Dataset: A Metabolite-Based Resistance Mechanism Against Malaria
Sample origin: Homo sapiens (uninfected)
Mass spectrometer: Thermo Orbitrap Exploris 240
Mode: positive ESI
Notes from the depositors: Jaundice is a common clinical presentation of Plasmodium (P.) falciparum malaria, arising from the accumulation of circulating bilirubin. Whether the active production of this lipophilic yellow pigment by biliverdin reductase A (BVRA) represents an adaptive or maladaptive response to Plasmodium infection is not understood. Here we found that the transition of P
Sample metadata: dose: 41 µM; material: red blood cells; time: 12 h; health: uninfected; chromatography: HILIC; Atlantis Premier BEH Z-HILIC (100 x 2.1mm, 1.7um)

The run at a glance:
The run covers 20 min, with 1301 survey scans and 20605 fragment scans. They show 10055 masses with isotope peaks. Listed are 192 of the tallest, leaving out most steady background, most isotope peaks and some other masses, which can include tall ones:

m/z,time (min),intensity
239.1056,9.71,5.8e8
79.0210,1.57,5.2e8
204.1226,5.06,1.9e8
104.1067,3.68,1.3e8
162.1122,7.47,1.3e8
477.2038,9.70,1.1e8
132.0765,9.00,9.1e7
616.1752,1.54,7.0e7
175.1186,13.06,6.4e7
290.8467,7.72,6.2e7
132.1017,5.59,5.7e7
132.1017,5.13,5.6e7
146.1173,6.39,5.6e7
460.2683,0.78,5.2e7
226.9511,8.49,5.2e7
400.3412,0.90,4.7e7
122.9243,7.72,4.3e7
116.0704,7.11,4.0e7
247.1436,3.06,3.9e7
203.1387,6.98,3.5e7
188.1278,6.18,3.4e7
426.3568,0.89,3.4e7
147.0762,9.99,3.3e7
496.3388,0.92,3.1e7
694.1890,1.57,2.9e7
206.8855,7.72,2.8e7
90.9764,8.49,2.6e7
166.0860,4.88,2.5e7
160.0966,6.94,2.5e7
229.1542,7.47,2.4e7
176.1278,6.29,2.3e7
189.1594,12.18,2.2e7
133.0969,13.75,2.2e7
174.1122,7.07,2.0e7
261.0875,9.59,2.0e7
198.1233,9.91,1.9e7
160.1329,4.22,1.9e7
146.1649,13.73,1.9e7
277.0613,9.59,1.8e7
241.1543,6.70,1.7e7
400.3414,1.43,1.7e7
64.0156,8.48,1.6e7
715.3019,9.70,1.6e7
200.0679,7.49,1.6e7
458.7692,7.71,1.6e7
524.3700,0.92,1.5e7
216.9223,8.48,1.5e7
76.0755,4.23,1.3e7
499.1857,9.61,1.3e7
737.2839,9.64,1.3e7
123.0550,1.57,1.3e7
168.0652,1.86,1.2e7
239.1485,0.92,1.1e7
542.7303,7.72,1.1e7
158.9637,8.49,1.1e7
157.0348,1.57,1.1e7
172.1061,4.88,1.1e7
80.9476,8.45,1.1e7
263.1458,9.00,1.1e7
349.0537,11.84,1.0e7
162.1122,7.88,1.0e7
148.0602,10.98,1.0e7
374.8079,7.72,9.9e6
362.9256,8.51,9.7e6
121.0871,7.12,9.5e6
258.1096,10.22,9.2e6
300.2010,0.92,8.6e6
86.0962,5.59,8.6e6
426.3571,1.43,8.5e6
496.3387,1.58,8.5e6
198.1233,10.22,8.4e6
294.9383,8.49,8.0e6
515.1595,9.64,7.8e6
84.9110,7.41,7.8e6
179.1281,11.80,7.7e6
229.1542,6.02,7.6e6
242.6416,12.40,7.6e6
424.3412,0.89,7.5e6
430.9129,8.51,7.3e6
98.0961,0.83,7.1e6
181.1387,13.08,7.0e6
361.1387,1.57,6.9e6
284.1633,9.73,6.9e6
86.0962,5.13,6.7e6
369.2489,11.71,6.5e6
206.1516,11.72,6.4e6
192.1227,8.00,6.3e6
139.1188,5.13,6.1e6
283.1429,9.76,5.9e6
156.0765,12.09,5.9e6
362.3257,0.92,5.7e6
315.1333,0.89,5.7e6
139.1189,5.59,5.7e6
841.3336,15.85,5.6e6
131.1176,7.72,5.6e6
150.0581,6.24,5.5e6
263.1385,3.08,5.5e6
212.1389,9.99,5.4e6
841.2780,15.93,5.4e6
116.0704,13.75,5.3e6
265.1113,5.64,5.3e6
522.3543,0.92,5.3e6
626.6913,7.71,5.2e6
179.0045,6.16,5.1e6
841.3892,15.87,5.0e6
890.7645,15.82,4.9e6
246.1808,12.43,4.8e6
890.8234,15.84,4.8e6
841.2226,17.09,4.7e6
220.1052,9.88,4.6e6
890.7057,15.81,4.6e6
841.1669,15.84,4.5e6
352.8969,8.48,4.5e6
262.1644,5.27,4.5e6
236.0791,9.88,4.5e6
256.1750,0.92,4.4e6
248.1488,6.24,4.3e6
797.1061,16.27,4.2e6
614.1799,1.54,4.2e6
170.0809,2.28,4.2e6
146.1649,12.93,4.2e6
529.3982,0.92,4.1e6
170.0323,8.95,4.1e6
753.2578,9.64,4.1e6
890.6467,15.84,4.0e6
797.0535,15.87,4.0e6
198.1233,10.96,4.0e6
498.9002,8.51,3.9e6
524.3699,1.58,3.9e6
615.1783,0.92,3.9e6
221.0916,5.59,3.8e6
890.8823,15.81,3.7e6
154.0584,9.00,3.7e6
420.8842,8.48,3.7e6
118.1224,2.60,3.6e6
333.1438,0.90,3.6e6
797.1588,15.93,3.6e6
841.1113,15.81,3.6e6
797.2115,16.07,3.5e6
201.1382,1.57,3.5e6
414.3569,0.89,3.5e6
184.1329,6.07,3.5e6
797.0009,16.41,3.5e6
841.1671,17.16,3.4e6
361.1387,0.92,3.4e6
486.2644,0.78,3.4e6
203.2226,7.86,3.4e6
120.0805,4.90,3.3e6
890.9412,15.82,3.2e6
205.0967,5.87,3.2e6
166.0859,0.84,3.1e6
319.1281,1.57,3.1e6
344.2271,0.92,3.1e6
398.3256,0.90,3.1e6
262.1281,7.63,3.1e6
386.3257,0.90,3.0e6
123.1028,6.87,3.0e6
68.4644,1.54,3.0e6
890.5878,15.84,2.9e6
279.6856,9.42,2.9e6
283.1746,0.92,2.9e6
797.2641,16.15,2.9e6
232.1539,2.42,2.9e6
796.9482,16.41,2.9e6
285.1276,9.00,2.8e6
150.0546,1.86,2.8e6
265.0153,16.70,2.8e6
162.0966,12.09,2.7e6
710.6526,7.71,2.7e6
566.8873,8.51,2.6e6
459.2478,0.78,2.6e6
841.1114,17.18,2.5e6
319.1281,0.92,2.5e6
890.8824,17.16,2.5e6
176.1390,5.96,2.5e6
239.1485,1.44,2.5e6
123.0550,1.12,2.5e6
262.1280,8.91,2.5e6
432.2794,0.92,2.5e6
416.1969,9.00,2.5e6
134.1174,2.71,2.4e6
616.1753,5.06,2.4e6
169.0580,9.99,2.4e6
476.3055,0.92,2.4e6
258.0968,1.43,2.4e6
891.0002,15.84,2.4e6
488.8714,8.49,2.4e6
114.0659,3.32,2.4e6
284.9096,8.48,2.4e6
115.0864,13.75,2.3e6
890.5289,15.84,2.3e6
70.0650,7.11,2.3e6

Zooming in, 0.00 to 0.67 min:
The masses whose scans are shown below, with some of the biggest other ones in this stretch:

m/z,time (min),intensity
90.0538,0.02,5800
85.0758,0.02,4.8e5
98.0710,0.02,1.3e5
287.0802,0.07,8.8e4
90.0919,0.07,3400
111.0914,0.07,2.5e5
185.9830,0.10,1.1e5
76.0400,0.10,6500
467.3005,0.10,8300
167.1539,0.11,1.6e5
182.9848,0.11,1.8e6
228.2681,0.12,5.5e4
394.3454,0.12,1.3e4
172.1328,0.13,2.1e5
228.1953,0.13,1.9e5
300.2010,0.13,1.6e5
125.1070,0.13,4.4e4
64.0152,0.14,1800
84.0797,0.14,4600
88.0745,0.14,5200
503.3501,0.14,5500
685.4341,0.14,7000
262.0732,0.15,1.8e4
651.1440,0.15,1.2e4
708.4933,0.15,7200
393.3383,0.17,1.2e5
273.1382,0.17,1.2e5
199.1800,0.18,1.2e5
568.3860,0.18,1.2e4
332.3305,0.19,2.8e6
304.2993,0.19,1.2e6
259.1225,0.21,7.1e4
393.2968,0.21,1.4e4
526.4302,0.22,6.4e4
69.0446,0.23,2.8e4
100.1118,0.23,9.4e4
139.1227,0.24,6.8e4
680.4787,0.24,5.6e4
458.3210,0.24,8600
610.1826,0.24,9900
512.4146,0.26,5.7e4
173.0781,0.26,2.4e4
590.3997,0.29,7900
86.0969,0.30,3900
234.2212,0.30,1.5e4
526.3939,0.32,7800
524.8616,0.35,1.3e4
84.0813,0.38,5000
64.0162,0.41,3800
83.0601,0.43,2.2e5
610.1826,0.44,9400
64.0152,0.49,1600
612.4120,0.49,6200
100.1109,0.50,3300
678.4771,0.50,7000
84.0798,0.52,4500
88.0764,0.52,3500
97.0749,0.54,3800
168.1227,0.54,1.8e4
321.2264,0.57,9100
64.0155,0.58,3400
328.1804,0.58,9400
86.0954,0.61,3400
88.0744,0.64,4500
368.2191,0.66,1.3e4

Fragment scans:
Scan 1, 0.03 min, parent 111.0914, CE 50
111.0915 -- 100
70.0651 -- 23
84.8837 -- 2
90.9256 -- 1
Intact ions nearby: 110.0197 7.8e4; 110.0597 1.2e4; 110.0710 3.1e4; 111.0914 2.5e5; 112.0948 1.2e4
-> Ion formula C6H11N2+; adduct and structure open.
Assigned peaks: 70.0651: C4H8N+ loss of C2H3N; 111.0915: precursor

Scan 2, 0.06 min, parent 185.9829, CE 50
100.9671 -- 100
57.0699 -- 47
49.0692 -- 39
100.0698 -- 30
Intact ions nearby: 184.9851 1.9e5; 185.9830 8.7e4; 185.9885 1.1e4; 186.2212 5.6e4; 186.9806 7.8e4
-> Reads as inorganic or metal-containing ion. This scan alone may not settle the call. The spectrum may be mixed.

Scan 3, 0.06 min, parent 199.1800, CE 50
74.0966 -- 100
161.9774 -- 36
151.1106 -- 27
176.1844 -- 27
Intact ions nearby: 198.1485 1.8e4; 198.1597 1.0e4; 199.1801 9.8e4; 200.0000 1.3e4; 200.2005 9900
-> C11H23N2O+; most likely C11H22N2O as [M+H]+. No structure assigned. This scan alone may not settle the call.
Assigned peaks: 74.0966: C4H12N+ loss of C7H11NO
Chance of each structure for C11H22N2O [M+H]+: 3-cyclohexyl-1,1-diethylurea, CCN(CC)C(=O)NC1CCCCC1 30%; something else 70%

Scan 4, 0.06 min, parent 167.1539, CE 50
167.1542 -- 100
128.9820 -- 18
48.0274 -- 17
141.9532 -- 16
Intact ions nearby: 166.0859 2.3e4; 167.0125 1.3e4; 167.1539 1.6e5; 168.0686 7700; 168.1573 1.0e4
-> Best ion formula, uncertain: C10H19N2+.

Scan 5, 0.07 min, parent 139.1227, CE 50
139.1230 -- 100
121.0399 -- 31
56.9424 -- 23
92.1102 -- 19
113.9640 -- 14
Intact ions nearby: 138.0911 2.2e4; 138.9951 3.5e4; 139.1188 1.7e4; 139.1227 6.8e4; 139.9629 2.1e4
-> Best ion formula, uncertain: C8H15N2+. The spectrum may be mixed.

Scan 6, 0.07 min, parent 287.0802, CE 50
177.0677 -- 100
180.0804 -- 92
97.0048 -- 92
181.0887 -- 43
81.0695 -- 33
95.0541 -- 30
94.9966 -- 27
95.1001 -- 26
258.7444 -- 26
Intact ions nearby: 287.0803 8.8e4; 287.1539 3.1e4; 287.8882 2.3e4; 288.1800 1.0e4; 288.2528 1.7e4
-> Best ion formula, uncertain: C9H21O6P2+. This scan alone may not settle the call.

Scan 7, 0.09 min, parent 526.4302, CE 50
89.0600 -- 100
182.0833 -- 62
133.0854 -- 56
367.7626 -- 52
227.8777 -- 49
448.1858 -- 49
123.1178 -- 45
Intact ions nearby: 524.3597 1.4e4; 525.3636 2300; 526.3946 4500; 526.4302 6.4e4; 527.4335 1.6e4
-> Best ion formula, uncertain: C27H60NO8+. This scan alone may not settle the call. Some main peaks are unassigned, so the spectrum may be mixed.

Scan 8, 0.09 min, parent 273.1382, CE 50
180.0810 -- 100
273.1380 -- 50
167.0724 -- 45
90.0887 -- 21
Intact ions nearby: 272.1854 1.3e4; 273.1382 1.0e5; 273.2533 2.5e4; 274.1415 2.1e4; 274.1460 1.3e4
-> Best ion formula, uncertain: C19H17N2+.
Assigned peaks: 167.0724: C12H9N+•; 180.0810: C13H10N+ loss of C6H7N; 273.1380: precursor

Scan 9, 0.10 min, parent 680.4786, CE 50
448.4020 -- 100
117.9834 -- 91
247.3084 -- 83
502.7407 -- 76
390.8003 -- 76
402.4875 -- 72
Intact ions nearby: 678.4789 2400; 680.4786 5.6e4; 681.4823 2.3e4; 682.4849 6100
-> Best ion formula, uncertain: C42H67NO4P+. Another ion of the same compound would help confirm this.

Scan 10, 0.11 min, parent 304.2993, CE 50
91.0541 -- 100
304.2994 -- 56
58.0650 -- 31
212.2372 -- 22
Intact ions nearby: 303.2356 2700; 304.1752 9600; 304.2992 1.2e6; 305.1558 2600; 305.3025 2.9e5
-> Ion formula C21H38N+; adduct and structure open.
Assigned peaks: 58.0650: C3H8N+; 91.0541: C7H7+; 212.2372: C14H30N+ loss of C7H8; 304.2994: precursor

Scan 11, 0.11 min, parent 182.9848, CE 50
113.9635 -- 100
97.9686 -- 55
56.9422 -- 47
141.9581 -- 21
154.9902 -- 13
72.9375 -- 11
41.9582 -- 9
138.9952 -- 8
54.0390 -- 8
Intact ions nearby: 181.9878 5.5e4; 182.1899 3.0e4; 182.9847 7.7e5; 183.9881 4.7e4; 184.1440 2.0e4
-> Reads as inorganic or metal-containing ion.

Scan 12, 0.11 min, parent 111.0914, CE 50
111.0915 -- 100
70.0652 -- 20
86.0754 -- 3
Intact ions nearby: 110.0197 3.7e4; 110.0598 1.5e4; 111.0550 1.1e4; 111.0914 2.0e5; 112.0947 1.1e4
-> Ion formula C6H11N2+; adduct and structure open. This scan alone may not settle the call.
Assigned peaks: 70.0652: C4H8N+ loss of C2H3N; 111.0915: precursor

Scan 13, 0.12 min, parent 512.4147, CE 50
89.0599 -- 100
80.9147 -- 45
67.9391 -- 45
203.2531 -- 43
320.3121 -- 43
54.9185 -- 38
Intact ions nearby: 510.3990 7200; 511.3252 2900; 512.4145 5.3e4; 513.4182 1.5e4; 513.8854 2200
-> Best ion formula, uncertain: C26H58NO8+. Some main peaks are unassigned, so the spectrum may be mixed.

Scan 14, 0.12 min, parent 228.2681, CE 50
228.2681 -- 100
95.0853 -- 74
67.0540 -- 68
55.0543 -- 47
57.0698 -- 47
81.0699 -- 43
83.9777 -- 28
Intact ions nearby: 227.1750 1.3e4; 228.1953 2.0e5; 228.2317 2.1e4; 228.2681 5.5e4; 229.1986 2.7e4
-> Ion formula C15H34N+; adduct and structure open. The spectrum may be mixed.

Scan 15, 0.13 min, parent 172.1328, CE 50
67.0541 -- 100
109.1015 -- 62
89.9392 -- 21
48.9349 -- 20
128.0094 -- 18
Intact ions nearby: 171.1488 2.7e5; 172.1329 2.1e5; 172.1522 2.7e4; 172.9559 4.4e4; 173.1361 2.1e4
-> Ion formula C9H18NO2+; adduct and structure open.
Assigned peaks: 67.0541: C5H7+ loss of C4H11NO2; 109.1015: C8H13+ loss of CH5NO2

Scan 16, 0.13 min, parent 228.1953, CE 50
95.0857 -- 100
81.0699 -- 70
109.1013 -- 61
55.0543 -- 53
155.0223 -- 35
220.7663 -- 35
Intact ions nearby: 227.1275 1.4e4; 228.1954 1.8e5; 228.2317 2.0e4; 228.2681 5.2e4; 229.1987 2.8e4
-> C13H26NO2+; most likely C13H22O2 as [M+NH4]+. No structure assigned.
Assigned peaks: 55.0543: C4H7+ loss of C9H19NO2; 81.0699: C6H9+ loss of C7H17NO2; 95.0857: C7H11+ loss of C6H15NO2; 109.1013: C8H13+ loss of C5H13NO2
Chance of each structure for C13H22O2 [M+NH4]+: 1,5-Dimethyl-1-vinylhex-4-enyl propionate, C=CC(C)(CCC=C(C)C)OC(=O)CC 10%; something else 90%

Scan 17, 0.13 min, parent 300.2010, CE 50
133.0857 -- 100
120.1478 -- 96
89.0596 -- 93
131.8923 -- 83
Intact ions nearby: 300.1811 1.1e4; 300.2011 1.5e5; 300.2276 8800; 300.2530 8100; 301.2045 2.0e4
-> Best ion formula, uncertain: C12H30NO7+.
Assigned peaks: 89.0596: C4H9O2+; 133.0857: C6H13O3+
Chance of each structure for C12H26O7 [M+NH4]+: Hexaethylene glycol, OCCOCCOCCOCCOCCOCCO 37%; something else 63%

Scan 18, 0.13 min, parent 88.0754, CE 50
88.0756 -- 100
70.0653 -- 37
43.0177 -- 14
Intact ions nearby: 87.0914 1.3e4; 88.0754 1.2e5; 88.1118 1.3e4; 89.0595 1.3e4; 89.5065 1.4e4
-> C4H10NO+; most likely C4H9NO as [M+H]+. No structure assigned.
Assigned peaks: 43.0177: C2H3O+ loss of C2H7N; 70.0653: C4H8N+ loss of H2O; 88.0756: precursor
Chance of each structure for C4H9NO [M+H]+: Dimethylacetamide, CC(=O)N(C)C 24%; 3-aminobutan-2-one, CC(=O)C(C)N 7%; pyrrolidin-3-ol, OC1CCNC1 4%; 2-(1-Aziridinyl)ethanol, OCCN1CC1 3%; something else 62%

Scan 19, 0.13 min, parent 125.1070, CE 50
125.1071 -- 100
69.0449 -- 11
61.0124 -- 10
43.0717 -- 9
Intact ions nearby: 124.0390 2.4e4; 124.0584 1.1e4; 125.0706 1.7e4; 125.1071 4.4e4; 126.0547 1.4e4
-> Ion formula C7H13N2+; adduct and structure open.

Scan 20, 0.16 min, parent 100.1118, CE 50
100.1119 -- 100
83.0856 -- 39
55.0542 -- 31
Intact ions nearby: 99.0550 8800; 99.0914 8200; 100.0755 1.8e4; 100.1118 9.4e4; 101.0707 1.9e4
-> Ion formula C6H14N+; adduct and structure open.
Assigned peaks: 55.0542: C4H7+ loss of C2H7N; 83.0856: C6H11+ loss of NH3; 100.1119: precursor

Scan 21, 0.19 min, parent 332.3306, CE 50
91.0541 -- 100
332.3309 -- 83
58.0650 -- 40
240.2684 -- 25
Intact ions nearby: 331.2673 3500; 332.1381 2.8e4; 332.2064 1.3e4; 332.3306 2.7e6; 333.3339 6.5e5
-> Benzyl-dimethyl-tetradecylammonium, CCCCCCCCCCCCCC[N+](C)(C)Cc1ccccc1 or a close isomer (C23H42N, [M]+).
Assigned peaks: 58.0650: C3H8N+; 91.0541: C7H7+; 240.2684: C16H34N+ loss of C7H8; 332.3309: precursor

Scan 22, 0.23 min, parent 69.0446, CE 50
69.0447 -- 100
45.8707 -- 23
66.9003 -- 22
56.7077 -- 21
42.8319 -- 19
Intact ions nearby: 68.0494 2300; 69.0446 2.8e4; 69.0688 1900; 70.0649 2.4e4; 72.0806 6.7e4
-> Ion formula C3H5N2+; adduct and structure open. Possibly formed in the source.

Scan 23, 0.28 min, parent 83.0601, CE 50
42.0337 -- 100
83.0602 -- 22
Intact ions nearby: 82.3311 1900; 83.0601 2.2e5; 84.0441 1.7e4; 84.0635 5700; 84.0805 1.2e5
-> Ion formula C4H7N2+; adduct and structure open.
Assigned peaks: 42.0337: C2H4N+ loss of C2H3N; 83.0602: precursor

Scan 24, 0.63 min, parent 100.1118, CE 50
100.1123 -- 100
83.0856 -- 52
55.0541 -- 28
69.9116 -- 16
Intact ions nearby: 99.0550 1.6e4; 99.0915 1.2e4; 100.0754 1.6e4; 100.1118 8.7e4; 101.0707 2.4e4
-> Ion formula C6H14N+; adduct and structure open.
Assigned peaks: 55.0541: C4H7+ loss of C2H7N; 83.0856: C6H11+ loss of NH3; 100.1123: precursor

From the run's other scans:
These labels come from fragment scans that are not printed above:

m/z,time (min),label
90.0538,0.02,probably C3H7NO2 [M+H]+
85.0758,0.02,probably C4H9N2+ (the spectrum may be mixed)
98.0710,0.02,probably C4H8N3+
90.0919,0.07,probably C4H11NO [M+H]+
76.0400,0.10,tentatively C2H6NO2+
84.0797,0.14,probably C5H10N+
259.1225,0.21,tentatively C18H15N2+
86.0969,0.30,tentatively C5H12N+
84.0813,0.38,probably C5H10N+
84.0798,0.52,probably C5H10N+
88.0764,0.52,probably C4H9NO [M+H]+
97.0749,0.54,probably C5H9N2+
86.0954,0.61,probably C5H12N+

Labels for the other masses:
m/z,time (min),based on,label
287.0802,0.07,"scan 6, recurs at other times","tentatively C9H21O6P2+ (perhaps background, or a peak's tail)"
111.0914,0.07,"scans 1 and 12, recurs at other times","C6H11N2+ (perhaps background, or a peak's tail)"
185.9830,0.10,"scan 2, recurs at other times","probably an inorganic or metal-containing ion (perhaps background, or a peak's tail)"
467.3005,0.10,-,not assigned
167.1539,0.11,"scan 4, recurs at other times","tentatively C10H19N2+ (perhaps background, or a peak's tail)"
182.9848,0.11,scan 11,probably an inorganic or metal-containing ion
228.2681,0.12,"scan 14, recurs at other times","probably C15H34N+ (the spectrum may be mixed) (perhaps background, or a peak's tail)"
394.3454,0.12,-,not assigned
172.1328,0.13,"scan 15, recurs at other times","C9H18NO2+ (perhaps background, or a peak's tail)"
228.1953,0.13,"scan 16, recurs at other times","probably C13H22O2 [M+NH4]+ (perhaps background, or a peak's tail)"
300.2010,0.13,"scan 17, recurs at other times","tentatively C12H30NO7+ (perhaps background, or a peak's tail)"
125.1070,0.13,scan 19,probably C7H13N2+
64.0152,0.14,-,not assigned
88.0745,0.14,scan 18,probably C4H9NO [M+H]+
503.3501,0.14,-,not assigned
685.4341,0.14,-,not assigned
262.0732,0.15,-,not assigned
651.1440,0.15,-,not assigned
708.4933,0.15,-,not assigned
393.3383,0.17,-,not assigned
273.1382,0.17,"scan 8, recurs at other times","tentatively C19H17N2+ (perhaps background, or a peak's tail)"
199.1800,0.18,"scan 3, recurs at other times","probably C11H22N2O [M+H]+ (perhaps background, or a peak's tail)"
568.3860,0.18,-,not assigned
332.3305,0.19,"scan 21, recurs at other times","Benzyl-dimethyl-tetradecylammonium or an isomer, C23H42N [M]+, usually a lab contaminant (perhaps background, or a peak's tail)"
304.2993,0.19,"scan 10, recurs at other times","C21H38N+ (perhaps background, or a peak's tail)"
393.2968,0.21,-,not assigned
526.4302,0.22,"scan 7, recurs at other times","tentatively C27H60NO8+ (the spectrum may be mixed) (perhaps background, or a peak's tail)"
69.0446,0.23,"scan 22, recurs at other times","probably C3H5N2+ (perhaps background, or a peak's tail)"
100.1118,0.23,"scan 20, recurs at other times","C6H14N+ (perhaps background, or a peak's tail)"
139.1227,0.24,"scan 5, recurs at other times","tentatively C8H15N2+ (the spectrum may be mixed) (perhaps background, or a peak's tail)"
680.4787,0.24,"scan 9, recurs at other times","tentatively C42H67NO4P+ (perhaps background, or a peak's tail)"
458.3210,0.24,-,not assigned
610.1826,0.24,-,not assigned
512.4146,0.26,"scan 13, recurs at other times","tentatively C26H58NO8+ (the spectrum may be mixed) (perhaps background, or a peak's tail)"
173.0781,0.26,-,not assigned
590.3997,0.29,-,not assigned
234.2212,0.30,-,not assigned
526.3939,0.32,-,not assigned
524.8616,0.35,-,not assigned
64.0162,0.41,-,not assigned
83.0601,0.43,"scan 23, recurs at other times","C4H7N2+ (perhaps background, or a peak's tail)"
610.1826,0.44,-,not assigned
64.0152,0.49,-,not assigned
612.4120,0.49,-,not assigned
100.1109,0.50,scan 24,C6H14N+
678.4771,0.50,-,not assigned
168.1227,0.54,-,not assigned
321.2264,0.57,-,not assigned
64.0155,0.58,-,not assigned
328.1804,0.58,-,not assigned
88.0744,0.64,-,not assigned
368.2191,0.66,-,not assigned